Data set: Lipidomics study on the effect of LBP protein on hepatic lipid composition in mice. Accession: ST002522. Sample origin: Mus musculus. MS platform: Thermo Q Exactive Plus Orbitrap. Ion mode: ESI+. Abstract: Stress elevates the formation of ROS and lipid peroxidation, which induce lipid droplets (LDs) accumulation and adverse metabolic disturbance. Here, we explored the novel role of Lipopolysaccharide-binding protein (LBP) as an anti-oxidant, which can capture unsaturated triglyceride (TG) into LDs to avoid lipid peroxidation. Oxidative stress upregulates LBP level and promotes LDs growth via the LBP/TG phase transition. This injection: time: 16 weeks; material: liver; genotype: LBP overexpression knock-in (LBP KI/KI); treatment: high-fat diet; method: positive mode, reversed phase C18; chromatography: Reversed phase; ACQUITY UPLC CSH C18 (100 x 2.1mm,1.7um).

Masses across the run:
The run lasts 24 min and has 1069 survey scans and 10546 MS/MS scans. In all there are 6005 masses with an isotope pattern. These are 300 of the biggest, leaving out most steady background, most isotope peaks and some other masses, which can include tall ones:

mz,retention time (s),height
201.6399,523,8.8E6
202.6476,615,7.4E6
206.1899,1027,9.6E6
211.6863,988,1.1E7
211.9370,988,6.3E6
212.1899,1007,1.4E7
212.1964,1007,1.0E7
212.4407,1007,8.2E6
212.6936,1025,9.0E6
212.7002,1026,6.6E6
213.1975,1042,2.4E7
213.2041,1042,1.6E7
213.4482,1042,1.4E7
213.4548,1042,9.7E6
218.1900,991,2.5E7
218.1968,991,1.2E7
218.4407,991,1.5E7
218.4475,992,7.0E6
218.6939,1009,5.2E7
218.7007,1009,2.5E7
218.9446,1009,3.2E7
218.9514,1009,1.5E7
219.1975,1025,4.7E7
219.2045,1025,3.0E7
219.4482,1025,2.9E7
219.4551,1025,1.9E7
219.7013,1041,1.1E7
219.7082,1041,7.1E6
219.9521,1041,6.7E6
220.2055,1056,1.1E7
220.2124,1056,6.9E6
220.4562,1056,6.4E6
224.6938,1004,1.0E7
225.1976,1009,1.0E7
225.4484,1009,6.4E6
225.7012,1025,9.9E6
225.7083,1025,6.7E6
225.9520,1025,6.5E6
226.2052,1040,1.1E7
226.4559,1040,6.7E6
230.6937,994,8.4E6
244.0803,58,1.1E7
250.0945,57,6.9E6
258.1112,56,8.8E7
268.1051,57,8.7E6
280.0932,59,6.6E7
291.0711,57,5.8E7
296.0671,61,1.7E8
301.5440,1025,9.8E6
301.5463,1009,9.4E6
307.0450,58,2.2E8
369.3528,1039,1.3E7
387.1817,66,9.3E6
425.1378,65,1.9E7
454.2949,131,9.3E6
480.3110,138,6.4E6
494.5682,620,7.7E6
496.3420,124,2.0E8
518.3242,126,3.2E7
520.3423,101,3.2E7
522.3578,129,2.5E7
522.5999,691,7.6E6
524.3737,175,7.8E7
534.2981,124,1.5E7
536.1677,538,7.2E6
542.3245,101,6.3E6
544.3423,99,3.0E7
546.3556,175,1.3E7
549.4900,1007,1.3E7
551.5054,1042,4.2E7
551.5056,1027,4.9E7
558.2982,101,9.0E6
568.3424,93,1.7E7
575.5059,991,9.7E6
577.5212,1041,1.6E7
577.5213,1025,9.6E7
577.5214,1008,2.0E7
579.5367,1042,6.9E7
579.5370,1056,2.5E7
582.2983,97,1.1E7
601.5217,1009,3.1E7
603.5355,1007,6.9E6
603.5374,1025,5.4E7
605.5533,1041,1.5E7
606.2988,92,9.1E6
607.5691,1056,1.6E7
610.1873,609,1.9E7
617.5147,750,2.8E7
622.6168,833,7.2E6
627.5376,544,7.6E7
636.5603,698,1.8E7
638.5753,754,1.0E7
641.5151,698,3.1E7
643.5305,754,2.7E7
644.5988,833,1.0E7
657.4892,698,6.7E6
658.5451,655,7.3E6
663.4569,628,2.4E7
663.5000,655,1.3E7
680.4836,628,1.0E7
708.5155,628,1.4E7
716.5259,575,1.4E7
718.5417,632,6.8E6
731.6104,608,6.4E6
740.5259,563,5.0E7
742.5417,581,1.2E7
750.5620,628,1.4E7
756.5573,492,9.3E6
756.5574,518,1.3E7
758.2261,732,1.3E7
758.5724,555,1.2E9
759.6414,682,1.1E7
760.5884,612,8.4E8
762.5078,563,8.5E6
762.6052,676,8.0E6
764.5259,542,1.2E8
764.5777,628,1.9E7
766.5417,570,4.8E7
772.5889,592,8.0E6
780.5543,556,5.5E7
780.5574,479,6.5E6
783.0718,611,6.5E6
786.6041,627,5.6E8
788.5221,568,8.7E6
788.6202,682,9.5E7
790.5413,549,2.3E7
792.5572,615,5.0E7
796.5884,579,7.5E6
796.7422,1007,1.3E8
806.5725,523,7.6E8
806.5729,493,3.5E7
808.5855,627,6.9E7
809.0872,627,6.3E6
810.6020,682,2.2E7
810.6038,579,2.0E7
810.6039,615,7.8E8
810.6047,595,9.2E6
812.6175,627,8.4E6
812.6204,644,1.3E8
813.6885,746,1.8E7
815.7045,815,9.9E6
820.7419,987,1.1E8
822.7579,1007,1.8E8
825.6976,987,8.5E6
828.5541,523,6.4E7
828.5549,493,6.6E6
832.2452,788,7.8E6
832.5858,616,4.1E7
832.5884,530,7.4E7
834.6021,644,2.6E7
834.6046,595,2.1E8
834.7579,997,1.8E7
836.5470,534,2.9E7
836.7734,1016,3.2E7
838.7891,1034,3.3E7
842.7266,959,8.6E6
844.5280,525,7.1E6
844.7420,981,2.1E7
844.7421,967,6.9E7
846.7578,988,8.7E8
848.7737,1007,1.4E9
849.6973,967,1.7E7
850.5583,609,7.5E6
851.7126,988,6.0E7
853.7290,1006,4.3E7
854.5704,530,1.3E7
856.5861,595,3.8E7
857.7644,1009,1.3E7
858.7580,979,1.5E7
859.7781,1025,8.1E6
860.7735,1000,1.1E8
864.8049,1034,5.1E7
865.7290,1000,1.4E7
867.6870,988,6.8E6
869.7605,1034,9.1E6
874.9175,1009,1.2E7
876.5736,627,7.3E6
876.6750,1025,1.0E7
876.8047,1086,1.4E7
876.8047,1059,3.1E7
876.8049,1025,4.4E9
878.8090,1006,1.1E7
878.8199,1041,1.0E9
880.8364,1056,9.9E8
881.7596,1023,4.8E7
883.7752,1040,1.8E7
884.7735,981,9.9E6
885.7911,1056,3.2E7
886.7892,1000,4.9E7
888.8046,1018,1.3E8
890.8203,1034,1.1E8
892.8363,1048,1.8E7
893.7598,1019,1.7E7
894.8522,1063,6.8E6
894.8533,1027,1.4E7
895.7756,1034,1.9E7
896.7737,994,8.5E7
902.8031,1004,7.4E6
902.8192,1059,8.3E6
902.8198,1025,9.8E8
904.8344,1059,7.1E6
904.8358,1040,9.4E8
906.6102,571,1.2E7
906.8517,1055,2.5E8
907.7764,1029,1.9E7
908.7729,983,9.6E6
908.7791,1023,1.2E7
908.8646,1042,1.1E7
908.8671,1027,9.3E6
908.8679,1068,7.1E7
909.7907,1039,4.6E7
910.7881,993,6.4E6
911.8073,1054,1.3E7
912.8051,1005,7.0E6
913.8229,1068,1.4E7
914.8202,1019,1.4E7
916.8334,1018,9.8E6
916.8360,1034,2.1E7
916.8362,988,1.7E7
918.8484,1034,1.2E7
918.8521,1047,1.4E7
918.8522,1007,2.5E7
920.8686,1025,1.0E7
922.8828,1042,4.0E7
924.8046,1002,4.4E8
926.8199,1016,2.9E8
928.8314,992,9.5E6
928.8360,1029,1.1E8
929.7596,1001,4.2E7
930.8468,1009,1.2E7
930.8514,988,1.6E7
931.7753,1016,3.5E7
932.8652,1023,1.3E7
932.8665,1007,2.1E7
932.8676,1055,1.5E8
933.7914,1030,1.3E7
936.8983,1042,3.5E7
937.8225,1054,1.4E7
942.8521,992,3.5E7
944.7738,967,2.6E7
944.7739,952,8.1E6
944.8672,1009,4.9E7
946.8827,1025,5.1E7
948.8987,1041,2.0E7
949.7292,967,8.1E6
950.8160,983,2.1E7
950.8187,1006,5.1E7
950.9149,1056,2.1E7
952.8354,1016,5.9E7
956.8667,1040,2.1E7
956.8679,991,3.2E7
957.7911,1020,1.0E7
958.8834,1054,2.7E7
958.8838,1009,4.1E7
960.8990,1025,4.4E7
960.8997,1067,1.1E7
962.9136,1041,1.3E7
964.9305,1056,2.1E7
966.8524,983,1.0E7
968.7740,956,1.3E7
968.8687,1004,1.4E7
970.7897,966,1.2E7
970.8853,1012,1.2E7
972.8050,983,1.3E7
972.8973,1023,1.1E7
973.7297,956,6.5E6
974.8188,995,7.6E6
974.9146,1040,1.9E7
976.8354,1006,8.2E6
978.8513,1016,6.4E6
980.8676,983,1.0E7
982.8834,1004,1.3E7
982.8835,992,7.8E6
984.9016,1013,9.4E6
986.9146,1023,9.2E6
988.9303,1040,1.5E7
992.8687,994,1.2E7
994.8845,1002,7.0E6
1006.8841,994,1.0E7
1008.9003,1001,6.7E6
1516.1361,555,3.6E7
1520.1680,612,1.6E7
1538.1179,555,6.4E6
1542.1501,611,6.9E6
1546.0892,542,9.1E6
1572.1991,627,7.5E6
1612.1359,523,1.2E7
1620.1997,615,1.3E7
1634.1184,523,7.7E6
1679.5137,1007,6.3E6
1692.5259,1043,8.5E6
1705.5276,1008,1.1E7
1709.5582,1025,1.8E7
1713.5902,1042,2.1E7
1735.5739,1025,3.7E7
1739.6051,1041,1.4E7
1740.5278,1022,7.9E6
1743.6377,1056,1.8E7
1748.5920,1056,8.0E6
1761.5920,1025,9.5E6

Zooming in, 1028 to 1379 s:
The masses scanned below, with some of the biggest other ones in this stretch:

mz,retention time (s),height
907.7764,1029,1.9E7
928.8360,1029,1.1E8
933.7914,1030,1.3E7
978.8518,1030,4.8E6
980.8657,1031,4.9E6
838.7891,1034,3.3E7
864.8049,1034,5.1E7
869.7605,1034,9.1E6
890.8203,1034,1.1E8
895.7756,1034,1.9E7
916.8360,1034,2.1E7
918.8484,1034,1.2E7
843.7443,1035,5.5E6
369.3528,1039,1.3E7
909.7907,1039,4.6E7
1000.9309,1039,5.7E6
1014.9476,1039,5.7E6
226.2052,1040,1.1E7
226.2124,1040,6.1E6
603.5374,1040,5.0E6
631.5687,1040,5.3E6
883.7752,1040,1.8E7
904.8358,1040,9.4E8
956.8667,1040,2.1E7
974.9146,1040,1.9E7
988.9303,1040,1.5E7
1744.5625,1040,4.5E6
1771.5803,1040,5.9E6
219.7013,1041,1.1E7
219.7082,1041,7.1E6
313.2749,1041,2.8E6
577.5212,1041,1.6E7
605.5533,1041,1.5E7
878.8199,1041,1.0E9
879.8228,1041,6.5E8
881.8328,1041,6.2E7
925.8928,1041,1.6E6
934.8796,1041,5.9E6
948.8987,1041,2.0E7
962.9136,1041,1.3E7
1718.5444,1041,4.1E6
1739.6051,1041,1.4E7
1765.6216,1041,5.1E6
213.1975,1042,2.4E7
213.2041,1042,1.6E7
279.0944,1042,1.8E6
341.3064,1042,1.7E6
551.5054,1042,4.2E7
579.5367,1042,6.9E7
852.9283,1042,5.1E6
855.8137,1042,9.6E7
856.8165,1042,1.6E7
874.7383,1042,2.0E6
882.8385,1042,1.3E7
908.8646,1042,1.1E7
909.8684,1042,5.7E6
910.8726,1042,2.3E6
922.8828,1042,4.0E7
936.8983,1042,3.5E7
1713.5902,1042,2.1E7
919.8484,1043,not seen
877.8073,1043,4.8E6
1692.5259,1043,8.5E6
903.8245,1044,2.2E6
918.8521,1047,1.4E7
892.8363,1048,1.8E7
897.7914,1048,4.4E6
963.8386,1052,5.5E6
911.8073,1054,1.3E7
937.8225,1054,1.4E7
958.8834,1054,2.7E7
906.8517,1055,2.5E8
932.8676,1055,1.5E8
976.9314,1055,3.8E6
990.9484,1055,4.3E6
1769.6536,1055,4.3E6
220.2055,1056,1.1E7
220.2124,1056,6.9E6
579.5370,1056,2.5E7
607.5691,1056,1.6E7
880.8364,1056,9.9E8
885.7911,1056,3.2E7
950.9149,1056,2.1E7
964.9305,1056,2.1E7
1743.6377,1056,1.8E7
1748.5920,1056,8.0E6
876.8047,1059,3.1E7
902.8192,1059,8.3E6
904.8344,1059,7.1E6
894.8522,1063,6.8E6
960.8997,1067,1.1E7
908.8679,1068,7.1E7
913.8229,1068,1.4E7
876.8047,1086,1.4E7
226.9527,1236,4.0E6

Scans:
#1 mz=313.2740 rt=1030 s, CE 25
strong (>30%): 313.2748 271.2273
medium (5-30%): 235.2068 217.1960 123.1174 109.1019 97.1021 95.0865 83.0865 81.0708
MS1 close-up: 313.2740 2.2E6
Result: Composition C19H37O3+; not identified further. May be an in-source fragment. Confidence 0.99.
Peaks:
313.2748 precursor
235.2068 C16H27O+
217.1960 C16H25+
123.1174 C9H15+
109.1019 C8H13+
97.1021 C7H13+
95.0865 C7H11+
83.0865 C6H11+
81.0708 C6H9+

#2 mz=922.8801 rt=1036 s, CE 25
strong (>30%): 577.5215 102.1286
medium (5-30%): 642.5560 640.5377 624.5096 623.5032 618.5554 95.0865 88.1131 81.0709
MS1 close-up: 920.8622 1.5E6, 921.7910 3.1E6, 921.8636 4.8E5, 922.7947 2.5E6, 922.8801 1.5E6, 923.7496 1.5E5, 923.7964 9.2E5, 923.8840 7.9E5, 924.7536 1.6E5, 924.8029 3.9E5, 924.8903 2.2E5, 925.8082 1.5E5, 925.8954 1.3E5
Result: Composition C58H116NO6+; not identified further. Confidence 0.95. Class: Glycerolipids. This scan alone may not settle the call. The spectrum may be mixed.
Peaks:
95.0865 C7H11+
81.0709 C6H9+

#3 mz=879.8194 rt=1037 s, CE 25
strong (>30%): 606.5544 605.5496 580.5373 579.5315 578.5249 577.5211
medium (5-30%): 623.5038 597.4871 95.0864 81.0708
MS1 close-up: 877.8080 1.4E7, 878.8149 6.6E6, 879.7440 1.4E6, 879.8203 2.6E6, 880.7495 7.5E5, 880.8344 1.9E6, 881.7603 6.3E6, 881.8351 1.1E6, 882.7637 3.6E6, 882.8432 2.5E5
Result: By mass alone: 95.0864 C7H11+, 81.0708 C6H9+. No formula scored well. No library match.

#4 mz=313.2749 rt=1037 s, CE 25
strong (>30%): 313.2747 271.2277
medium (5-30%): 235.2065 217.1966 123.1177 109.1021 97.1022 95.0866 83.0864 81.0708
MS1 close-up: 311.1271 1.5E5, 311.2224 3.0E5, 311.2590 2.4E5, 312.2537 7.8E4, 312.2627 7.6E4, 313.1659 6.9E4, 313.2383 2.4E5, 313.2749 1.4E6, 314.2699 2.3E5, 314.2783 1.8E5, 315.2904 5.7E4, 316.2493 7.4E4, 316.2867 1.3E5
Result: Composition C19H37O3+; not identified further. May be an in-source fragment. Confidence 0.99.
Peaks:
313.2747 precursor
217.1966 C16H25+
123.1177 C9H15+
109.1021 C8H13+
97.1022 C7H13+
95.0866 C7H11+
83.0864 C6H11+
81.0708 C6H9+

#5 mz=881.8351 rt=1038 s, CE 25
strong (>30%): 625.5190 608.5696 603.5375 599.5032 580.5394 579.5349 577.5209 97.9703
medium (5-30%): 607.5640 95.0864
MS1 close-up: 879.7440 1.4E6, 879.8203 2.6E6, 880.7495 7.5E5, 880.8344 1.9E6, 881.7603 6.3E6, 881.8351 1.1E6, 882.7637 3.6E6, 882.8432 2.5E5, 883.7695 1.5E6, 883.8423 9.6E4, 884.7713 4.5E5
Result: Composition C54H109N2O6+; not identified further. Another ion of the same compound would help confirm this. The spectrum may be mixed.

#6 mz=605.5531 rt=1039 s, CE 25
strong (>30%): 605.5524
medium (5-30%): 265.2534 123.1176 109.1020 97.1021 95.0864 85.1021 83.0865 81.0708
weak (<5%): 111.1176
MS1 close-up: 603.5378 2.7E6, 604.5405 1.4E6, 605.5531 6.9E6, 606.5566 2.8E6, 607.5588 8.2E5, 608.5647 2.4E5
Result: Composition C39H73O4+; not identified further. Confidence 1.00.
Peaks:
605.5524 precursor
123.1176 C9H15+
111.1176 C8H15+
109.1020 C8H13+
97.1021 C7H13+
95.0864 C7H11+
85.1021 C6H13+
83.0865 C6H11+
81.0708 C6H9+

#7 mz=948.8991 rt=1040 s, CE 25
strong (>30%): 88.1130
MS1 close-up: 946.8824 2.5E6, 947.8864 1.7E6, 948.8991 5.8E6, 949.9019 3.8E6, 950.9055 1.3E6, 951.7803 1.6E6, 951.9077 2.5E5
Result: Tentative composition C60H118NO6+. This scan alone may not settle the call. Confidence 0.80.

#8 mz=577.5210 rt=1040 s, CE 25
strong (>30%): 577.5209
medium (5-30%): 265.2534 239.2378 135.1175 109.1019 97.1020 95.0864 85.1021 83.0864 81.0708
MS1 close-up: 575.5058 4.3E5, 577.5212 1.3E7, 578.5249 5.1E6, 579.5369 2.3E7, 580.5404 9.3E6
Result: Composition C37H69O4+; not identified further. Confidence 1.00.
Peaks:
577.5209 precursor
135.1175 C10H15+
109.1019 C8H13+
97.1020 C7H13+
95.0864 C7H11+
85.1021 C6H13+
83.0864 C6H11+
81.0708 C6H9+

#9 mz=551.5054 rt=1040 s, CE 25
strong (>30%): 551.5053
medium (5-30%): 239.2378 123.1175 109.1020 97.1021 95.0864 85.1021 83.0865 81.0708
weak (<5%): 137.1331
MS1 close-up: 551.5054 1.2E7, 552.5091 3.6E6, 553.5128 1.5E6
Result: Composition C35H67O4+; not identified further. Confidence 1.00.
Peaks:
551.5053 precursor
137.1331 C10H17+
123.1175 C9H15+
109.1020 C8H13+
97.1021 C7H13+
95.0864 C7H11+
85.1021 C6H13+
83.0865 C6H11+
81.0708 C6H9+

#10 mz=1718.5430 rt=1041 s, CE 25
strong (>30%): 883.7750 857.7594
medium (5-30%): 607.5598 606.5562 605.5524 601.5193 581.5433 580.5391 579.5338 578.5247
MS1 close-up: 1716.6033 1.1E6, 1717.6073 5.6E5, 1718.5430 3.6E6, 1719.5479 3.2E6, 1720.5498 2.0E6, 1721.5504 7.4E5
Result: Tentative composition C110H205O12+. Another ion of the same compound would help confirm this. Some main peaks are unassigned, so the spectrum may be mixed.

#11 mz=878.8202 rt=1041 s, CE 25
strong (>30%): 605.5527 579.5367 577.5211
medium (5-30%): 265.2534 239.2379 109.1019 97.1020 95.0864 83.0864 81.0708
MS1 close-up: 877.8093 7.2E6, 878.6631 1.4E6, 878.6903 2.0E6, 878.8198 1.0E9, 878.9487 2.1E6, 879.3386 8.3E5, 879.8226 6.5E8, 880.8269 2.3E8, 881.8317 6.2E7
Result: triacylglycerol; TG 52:1; C55H104O6; [M+NH4]+.
Peaks:
109.1019 C8H13+
97.1020 C7H13+
95.0864 C7H11+
83.0864 C6H11+
81.0708 C6H9+

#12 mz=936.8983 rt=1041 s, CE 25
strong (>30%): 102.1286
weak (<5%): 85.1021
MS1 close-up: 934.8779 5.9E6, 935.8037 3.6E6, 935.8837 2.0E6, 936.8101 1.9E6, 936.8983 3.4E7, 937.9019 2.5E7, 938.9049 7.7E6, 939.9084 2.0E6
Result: Composition C59H118NO6+; not identified further. Confidence 0.99.

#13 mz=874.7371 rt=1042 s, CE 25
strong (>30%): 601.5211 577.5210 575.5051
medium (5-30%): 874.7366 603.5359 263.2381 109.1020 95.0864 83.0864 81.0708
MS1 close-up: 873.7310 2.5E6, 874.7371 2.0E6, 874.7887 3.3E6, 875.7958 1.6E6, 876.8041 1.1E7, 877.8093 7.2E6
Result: By mass alone: 109.1020 C8H13+, 95.0864 C7H11+, 83.0864 C6H11+, 81.0708 C6H9+. No formula scored well. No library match. The spectrum may be mixed.

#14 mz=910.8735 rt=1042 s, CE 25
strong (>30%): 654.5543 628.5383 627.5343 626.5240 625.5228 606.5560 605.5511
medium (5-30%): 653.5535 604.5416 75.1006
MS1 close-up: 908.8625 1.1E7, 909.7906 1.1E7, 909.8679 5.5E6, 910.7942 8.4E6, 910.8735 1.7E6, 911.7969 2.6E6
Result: Composition C57H114NO6+; not identified further. What was isolated is the M+2 isotope of that ion. The spectrum may be mixed.

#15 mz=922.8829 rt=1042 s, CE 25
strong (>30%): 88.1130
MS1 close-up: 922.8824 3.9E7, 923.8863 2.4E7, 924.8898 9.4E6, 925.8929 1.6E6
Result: Composition C58H116NO6+; not identified further. Confidence 0.97. Class: Glycerolipids. This scan alone may not settle the call.

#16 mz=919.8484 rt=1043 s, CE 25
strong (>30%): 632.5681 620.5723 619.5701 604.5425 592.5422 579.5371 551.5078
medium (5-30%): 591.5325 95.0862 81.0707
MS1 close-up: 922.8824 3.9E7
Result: Composition C57H111N2O6+; not identified further. Another ion of the same compound would help confirm this. Confidence 0.92.
Peaks:
632.5681 C40H74NO4+
619.5701 C40H75O4+
551.5078 C35H67O4+
95.0862 C7H11+
81.0707 C6H9+

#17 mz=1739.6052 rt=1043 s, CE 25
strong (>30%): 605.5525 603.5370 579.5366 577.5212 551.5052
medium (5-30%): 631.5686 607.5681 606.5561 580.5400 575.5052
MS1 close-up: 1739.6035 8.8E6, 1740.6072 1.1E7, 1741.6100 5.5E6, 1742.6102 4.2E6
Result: Elutes with scan 11, and the two masses fit one molecule, C55H104O6, as [M+NH4]+ there and [2M+NH4]+ here. That would make the ion C110H212NO12+.

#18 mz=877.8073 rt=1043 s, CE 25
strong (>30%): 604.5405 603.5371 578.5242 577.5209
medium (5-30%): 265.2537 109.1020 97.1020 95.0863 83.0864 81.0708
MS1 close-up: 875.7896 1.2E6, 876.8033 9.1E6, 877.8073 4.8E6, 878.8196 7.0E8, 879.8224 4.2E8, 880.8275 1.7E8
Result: Tentative composition C55H106NO6+. What was isolated is the M+1 isotope of that ion.

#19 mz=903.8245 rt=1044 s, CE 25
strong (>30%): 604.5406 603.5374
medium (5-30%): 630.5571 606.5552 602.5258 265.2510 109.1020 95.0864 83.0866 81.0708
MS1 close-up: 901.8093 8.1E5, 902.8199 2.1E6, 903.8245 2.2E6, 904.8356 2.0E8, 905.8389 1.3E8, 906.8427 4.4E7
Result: Composition C57H108NO6+; not identified further. What was isolated is the M+1 isotope of that ion.

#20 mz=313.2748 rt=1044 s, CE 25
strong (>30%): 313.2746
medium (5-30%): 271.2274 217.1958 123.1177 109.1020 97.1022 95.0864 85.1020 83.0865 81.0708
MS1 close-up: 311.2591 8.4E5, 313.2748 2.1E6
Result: Composition C19H37O3+; not identified further. May be an in-source fragment. Confidence 0.99.
Peaks:
313.2746 precursor
123.1177 C9H15+
109.1020 C8H13+
97.1022 C7H13+
95.0864 C7H11+
85.1020 C6H13+
83.0865 C6H11+
81.0708 C6H9+

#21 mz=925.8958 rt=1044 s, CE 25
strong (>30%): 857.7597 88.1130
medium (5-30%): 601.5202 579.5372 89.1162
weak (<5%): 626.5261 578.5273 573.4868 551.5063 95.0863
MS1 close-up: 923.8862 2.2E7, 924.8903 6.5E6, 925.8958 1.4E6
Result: Composition C57H117N2O6+; not identified further. Another ion of the same compound would help confirm this. Some main peaks are unassigned, so the spectrum may be mixed.

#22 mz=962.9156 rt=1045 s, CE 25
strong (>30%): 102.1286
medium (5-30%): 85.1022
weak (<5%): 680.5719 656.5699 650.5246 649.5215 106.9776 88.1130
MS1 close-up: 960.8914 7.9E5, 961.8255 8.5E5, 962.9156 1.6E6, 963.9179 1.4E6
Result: Tentative composition C61H120NO6+. Confidence 0.85.
Peaks:
85.1022 C6H13+

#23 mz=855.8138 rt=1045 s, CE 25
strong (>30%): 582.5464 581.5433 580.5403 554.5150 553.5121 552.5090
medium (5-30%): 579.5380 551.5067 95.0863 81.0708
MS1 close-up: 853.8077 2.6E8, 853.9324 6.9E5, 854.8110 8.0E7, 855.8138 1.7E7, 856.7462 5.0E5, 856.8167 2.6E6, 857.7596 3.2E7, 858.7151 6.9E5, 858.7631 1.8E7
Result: Tentative composition C52H107N2O6+. Another ion of the same compound would help confirm this.

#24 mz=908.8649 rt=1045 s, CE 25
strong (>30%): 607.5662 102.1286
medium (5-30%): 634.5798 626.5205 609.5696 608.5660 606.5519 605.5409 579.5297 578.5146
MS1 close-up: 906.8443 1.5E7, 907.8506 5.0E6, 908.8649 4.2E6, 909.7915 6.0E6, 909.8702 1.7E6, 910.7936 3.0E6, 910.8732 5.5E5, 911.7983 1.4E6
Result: Tentative composition C57H114NO6+. This scan alone may not settle the call.

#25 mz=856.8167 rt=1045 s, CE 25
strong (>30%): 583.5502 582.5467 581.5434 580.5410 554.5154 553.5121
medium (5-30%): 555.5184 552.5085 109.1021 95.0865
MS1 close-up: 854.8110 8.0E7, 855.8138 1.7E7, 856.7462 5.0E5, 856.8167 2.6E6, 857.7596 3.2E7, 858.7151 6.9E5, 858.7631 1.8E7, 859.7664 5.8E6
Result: By mass alone: 109.1021 C8H13+, 95.0865 C7H11+. No formula scored well. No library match.

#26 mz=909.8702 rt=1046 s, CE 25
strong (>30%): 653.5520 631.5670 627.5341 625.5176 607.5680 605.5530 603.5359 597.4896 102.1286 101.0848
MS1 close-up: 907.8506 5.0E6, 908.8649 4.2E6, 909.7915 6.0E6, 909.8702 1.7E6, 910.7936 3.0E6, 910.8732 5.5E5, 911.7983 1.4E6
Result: Composition C57H114NO6+; not identified further. What was isolated is the M+1 isotope of that ion. The spectrum may be mixed.

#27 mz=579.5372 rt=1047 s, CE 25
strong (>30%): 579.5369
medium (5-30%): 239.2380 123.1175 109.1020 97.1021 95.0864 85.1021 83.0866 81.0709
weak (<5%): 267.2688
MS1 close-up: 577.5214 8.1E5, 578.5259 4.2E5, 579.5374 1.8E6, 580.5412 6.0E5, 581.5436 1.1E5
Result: Composition C37H71O4+; not identified further. Confidence 0.99. Class: Glycerolipids.
Peaks:
579.5369 precursor
239.2380 C16H31O+
123.1175 C9H15+
109.1020 C8H13+
97.1021 C7H13+
95.0864 C7H11+
85.1021 C6H13+
83.0866 C6H11+
81.0709 C6H9+

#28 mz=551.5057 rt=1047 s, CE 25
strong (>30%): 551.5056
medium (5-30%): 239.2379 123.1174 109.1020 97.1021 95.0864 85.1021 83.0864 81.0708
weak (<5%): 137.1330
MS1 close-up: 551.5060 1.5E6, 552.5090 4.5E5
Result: Composition C35H67O4+; not identified further. Confidence 1.00. Class: Glycerolipids.
Peaks:
551.5056 precursor
137.1330 C10H17+
123.1174 C9H15+
109.1020 C8H13+
97.1021 C7H13+
95.0864 C7H11+
85.1021 C6H13+
83.0864 C6H11+
81.0708 C6H9+

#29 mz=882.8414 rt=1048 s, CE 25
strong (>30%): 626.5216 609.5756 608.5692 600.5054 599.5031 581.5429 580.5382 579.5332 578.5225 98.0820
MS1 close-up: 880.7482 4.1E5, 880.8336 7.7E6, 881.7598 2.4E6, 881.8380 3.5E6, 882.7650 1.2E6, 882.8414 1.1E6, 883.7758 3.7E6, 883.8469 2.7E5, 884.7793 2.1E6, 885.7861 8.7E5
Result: Tentative composition C55H110NO6+. What was isolated is the M+2 isotope of that ion. The spectrum may be mixed.

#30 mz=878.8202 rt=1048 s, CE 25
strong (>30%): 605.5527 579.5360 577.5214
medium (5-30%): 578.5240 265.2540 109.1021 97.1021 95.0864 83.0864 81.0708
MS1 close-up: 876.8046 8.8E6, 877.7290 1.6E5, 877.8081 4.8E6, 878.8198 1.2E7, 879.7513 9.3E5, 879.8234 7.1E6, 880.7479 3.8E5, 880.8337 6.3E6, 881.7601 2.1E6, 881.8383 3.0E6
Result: Lipid: TG 52:1 (C55H104O6, [M+NH4]+). Sum composition; the individual chains are not resolved.
Peaks:
265.2540 C18H33O+
109.1021 C8H13+
97.1021 C7H13+
95.0864 C7H11+
83.0864 C6H11+
81.0708 C6H9+

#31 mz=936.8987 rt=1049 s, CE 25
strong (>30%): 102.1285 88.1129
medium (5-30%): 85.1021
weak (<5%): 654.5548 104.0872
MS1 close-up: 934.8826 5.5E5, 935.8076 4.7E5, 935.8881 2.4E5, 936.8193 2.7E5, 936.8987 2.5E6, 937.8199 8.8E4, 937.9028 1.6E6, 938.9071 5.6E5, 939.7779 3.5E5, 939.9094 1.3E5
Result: Composition C59H118NO6+; not identified further. Confidence 0.99.
Peaks:
85.1021 C6H13+

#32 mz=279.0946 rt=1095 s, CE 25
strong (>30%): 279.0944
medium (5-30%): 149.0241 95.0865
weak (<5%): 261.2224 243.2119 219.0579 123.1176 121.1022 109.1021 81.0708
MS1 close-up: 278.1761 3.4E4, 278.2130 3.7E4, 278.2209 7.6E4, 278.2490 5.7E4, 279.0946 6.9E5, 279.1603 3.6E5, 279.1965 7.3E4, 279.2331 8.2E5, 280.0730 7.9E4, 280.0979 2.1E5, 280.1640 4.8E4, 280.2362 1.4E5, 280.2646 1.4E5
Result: Tentative composition C18H16OP+. The spectrum may be mixed.

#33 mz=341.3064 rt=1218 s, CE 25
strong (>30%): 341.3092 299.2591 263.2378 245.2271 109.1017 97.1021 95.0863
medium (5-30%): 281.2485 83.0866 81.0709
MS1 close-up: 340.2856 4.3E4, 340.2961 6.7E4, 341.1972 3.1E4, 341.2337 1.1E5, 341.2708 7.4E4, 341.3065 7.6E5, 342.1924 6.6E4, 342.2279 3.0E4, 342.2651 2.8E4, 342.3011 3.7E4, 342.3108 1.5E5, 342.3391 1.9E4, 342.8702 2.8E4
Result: Likely formula C21H40O3 ([M+H]+, ion C21H41O3+). Confidence 0.84.
Peaks:
341.3092 precursor
109.1017 C8H13+
97.1021 C7H13+
95.0863 C7H11+
83.0866 C6H11+
81.0709 C6H9+

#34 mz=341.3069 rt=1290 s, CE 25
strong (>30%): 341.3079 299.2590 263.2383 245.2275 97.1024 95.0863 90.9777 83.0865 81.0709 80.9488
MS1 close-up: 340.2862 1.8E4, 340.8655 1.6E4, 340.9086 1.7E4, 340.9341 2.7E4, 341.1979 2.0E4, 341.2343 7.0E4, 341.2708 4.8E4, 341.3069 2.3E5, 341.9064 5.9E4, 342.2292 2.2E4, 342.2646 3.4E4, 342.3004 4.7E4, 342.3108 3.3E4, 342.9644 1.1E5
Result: Likely formula C21H40O3 ([M+H]+, ion C21H41O3+). Confidence 0.80.
Peaks:
341.3079 precursor
263.2383 C18H31O+
245.2275 C18H29+
97.1024 C7H13+
95.0863 C7H11+
83.0865 C6H11+
81.0709 C6H9+

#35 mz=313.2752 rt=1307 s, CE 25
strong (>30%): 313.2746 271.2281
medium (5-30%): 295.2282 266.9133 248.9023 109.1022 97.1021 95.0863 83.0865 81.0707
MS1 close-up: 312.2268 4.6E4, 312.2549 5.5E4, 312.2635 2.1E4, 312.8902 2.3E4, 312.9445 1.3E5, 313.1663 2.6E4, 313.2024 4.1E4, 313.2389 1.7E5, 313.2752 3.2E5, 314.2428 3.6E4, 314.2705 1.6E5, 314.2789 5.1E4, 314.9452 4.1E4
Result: Composition C19H37O3+; not identified further. May be an in-source fragment. Confidence 0.99.
Peaks:
313.2746 precursor
271.2281 C16H31O3+ (loss of C3H6)
109.1022 C8H13+
97.1021 C7H13+
95.0863 C7H11+
83.0865 C6H11+
81.0707 C6H9+

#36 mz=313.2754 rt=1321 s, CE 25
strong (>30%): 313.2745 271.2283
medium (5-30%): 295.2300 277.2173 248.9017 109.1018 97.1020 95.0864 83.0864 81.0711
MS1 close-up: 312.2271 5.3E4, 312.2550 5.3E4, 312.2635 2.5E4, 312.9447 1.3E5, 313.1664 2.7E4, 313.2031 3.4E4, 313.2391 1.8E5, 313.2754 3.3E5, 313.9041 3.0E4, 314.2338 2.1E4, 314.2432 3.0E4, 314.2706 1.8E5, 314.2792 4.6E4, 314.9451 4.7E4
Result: Composition C19H37O3+; not identified further. Confidence 0.99.
Peaks:
313.2745 precursor
271.2283 C16H31O3+ (loss of C3H6)
109.1018 C8H13+
97.1020 C7H13+
95.0864 C7H11+
83.0864 C6H11+
81.0711 C6H9+

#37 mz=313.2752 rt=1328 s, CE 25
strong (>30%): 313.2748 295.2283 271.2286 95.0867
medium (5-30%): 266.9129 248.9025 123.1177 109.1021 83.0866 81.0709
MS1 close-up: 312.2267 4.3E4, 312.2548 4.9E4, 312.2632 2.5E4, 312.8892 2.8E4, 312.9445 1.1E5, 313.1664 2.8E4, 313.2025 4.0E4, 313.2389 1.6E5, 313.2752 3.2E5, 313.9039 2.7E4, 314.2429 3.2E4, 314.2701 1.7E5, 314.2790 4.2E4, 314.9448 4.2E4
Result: Composition C19H37O3+; not identified further. Confidence 0.99.
Peaks:
313.2748 precursor
271.2286 C16H31O3+ (loss of C3H6)
123.1177 C9H15+
109.1021 C8H13+
95.0867 C7H11+
83.0866 C6H11+
81.0709 C6H9+

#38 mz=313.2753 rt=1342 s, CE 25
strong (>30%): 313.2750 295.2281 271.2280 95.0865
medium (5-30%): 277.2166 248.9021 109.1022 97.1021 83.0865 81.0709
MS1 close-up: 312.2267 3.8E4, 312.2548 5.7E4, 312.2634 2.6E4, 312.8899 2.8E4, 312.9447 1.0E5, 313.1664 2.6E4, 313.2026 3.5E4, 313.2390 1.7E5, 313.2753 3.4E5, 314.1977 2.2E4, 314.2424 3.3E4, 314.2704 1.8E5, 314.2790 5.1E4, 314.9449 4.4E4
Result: Composition C19H37O3+; not identified further. Confidence 0.99.
Peaks:
313.2750 precursor
271.2280 C16H31O3+ (loss of C3H6)
109.1022 C8H13+
97.1021 C7H13+
95.0865 C7H11+
83.0865 C6H11+
81.0709 C6H9+

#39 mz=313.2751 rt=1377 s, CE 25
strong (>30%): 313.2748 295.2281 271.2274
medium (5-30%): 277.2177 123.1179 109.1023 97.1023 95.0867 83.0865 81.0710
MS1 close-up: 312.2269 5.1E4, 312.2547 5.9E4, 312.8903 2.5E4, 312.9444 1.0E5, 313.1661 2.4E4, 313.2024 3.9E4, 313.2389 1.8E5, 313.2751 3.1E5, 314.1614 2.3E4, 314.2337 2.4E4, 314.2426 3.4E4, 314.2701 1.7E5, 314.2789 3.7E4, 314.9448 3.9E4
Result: Composition C19H37O3+; not identified further. May be an in-source fragment. Confidence 0.99. The spectrum may be mixed.
Peaks:
313.2748 precursor
123.1179 C9H15+
109.1023 C8H13+
97.1023 C7H13+
95.0867 C7H11+
83.0865 C6H11+
81.0710 C6H9+

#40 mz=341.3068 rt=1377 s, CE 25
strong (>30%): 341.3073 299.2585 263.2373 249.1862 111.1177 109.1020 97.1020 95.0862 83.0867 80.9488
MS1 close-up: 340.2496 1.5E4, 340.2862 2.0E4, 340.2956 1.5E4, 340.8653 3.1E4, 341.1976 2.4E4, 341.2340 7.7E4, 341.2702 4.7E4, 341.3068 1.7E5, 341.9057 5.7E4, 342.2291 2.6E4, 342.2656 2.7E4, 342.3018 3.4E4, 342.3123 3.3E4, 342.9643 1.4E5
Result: Tentative composition C21H41O3+. The spectrum may be mixed.

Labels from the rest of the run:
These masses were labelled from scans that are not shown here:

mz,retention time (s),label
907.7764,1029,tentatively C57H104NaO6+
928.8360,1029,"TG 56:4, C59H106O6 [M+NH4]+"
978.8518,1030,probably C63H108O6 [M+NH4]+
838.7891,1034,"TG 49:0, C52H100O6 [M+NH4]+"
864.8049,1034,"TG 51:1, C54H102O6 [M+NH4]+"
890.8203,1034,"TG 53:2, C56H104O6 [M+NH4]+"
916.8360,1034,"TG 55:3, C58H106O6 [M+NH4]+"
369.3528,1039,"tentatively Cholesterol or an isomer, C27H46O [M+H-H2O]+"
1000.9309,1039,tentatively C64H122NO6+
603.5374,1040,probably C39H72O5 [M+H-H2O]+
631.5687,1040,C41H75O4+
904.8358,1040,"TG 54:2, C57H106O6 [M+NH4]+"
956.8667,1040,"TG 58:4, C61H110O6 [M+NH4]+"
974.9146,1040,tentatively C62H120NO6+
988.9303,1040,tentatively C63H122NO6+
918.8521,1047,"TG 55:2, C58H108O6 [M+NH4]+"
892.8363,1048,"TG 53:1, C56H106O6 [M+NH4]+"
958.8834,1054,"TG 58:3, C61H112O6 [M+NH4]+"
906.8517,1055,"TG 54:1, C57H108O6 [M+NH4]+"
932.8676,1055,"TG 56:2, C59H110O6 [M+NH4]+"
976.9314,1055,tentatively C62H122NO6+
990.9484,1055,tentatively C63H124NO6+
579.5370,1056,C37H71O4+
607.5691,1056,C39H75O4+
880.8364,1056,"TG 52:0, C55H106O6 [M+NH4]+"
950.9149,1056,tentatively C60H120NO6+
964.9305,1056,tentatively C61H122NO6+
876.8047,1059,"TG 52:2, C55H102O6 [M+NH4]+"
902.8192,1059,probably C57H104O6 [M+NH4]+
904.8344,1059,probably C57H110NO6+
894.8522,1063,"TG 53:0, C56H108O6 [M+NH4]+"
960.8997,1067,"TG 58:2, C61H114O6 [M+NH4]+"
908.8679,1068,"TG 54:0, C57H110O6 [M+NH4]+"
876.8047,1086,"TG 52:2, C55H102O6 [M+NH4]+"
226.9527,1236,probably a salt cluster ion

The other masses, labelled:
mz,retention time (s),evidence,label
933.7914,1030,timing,probably [M+Na]+ of the molecule that gives 928.8360 (TG 56:4)
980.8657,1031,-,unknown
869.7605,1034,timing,probably [M+Na]+ of the molecule that gives 864.8049 (TG 51:1)
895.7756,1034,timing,probably [M+Na]+ of the molecule that gives 890.8203 (TG 53:2)
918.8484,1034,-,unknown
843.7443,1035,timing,probably [M+Na]+ of the molecule that gives 838.7891 (TG 49:0)
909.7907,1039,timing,probably [M+Na]+ of the molecule that gives 904.8358 (TG 54:2)
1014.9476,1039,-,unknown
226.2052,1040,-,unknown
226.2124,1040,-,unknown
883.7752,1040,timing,probably [M+Na]+ of the molecule that gives 878.8199 (TG 52:1)
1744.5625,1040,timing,probably [2M+Na]+ of the molecule that gives 878.8199 (TG 52:1)
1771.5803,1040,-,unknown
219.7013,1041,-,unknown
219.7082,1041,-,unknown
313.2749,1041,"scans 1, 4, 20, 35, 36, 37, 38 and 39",C19H37O3+
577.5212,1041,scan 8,C37H69O4+
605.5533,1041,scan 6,C39H73O4+
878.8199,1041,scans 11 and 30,"TG 52:1, C55H104O6 [M+NH4]+"
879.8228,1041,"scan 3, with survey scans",probably an isotope peak of 878.8199
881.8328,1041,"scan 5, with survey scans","probably an isotope peak of 878.8199, and not the ion that its scan alone suggests"
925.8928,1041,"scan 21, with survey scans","probably an isotope peak of 922.8828, and not the ion that its scan alone suggests"
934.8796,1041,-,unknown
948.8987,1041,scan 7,tentatively C60H118NO6+
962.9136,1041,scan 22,tentatively C61H120NO6+
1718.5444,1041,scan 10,tentatively C110H205O12+ (the spectrum may be mixed)
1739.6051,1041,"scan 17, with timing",probably [2M+NH4]+ of the molecule that gives 878.8199 (TG 52:1)
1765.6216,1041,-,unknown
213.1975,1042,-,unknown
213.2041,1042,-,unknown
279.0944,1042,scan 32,tentatively C18H16OP+ (the spectrum may be mixed)
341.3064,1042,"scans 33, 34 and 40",probably C21H40O3 [M+H]+
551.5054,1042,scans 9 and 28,C35H67O4+
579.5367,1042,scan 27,C37H71O4+
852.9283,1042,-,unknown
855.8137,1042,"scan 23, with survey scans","probably an isotope peak of 852.8046, and not the ion that its scan alone suggests"
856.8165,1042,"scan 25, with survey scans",probably an isotope peak of 852.8046
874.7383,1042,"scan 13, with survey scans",probably an isotope peak of 873.7337
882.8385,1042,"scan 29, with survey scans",probably an isotope peak of 878.8199
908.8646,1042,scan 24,tentatively C57H114NO6+
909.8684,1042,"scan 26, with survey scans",probably an isotope peak of 908.8646
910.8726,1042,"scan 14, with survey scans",probably an isotope peak of 908.8646
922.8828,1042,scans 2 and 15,probably C58H116NO6+ (the spectrum may be mixed)
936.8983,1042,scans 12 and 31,C59H118NO6+
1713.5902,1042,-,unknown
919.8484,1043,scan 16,"probably C57H111N2O6+ (not in the survey scan, so doubtful)"
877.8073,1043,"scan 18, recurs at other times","perhaps an isotope peak of C55H106NO6+ (perhaps background, or a peak's tail)"
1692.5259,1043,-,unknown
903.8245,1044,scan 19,perhaps an isotope peak of C57H108NO6+
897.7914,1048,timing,probably [M+Na]+ of the molecule that gives 892.8363 (TG 53:1)
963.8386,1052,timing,probably [M+Na]+ of the molecule that gives 958.8834 (TG 58:3)
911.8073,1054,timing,probably [M+Na]+ of the molecule that gives 906.8517 (TG 54:1)
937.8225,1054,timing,probably [M+Na]+ of the molecule that gives 932.8676 (TG 56:2)
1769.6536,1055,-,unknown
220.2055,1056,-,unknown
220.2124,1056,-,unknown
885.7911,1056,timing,probably [M+Na]+ of the molecule that gives 880.8364 (TG 52:0)
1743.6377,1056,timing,probably [2M+NH4]+ of the molecule that gives 880.8364 (TG 52:0)
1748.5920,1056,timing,probably [2M+Na]+ of the molecule that gives 880.8364 (TG 52:0)
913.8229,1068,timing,probably [M+Na]+ of the molecule that gives 908.8679 (TG 54:0)

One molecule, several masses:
- At 1029 s, 2 masses probably come from one molecule, TG 56:4 (C59H106O6): 928.8360 [M+NH4]+ and 933.7914 [M+Na]+.
- At 1034 s, 2 masses probably come from one molecule, TG 53:2 (C56H104O6): 890.8203 [M+NH4]+ and 895.7756 [M+Na]+.
- At 1034 s, 2 masses probably come from one molecule, TG 51:1 (C54H102O6): 864.8049 [M+NH4]+ and 869.7605 [M+Na]+.
- At 1034 s, 2 masses probably come from one molecule, TG 49:0 (C52H100O6): 838.7891 [M+NH4]+ and 843.7443 [M+Na]+.
- At 1040 s, 2 masses probably come from one molecule, TG 54:2 (C57H106O6): 904.8358 [M+NH4]+ and 909.7907 [M+Na]+.
- At 1041 s, 4 masses probably come from one molecule, TG 52:1 (C55H104O6): 878.8199 [M+NH4]+, 883.7752 [M+Na]+, 1744.5625 [2M+Na]+ and 1739.6051 [2M+NH4]+.
- At 1048 s, 2 masses probably come from one molecule, TG 53:1 (C56H106O6): 892.8363 [M+NH4]+ and 897.7914 [M+Na]+.
- At 1054 s, 2 masses probably come from one molecule, TG 58:3 (C61H112O6): 958.8834 [M+NH4]+ and 963.8386 [M+Na]+.
- At 1055 s, 2 masses probably come from one molecule, TG 54:1 (C57H108O6): 906.8517 [M+NH4]+ and 911.8073 [M+Na]+.
- At 1055 s, 2 masses probably come from one molecule, TG 56:2 (C59H110O6): 932.8676 [M+NH4]+ and 937.8225 [M+Na]+.
- At 1056 s, 4 masses probably come from one molecule, TG 52:0 (C55H106O6): 880.8364 [M+NH4]+, 885.7911 [M+Na]+, 1748.5920 [2M+Na]+ and 1743.6377 [2M+NH4]+.
- At 1068 s, 2 masses probably come from one molecule, TG 54:0 (C57H110O6): 908.8679 [M+NH4]+ and 913.8229 [M+Na]+.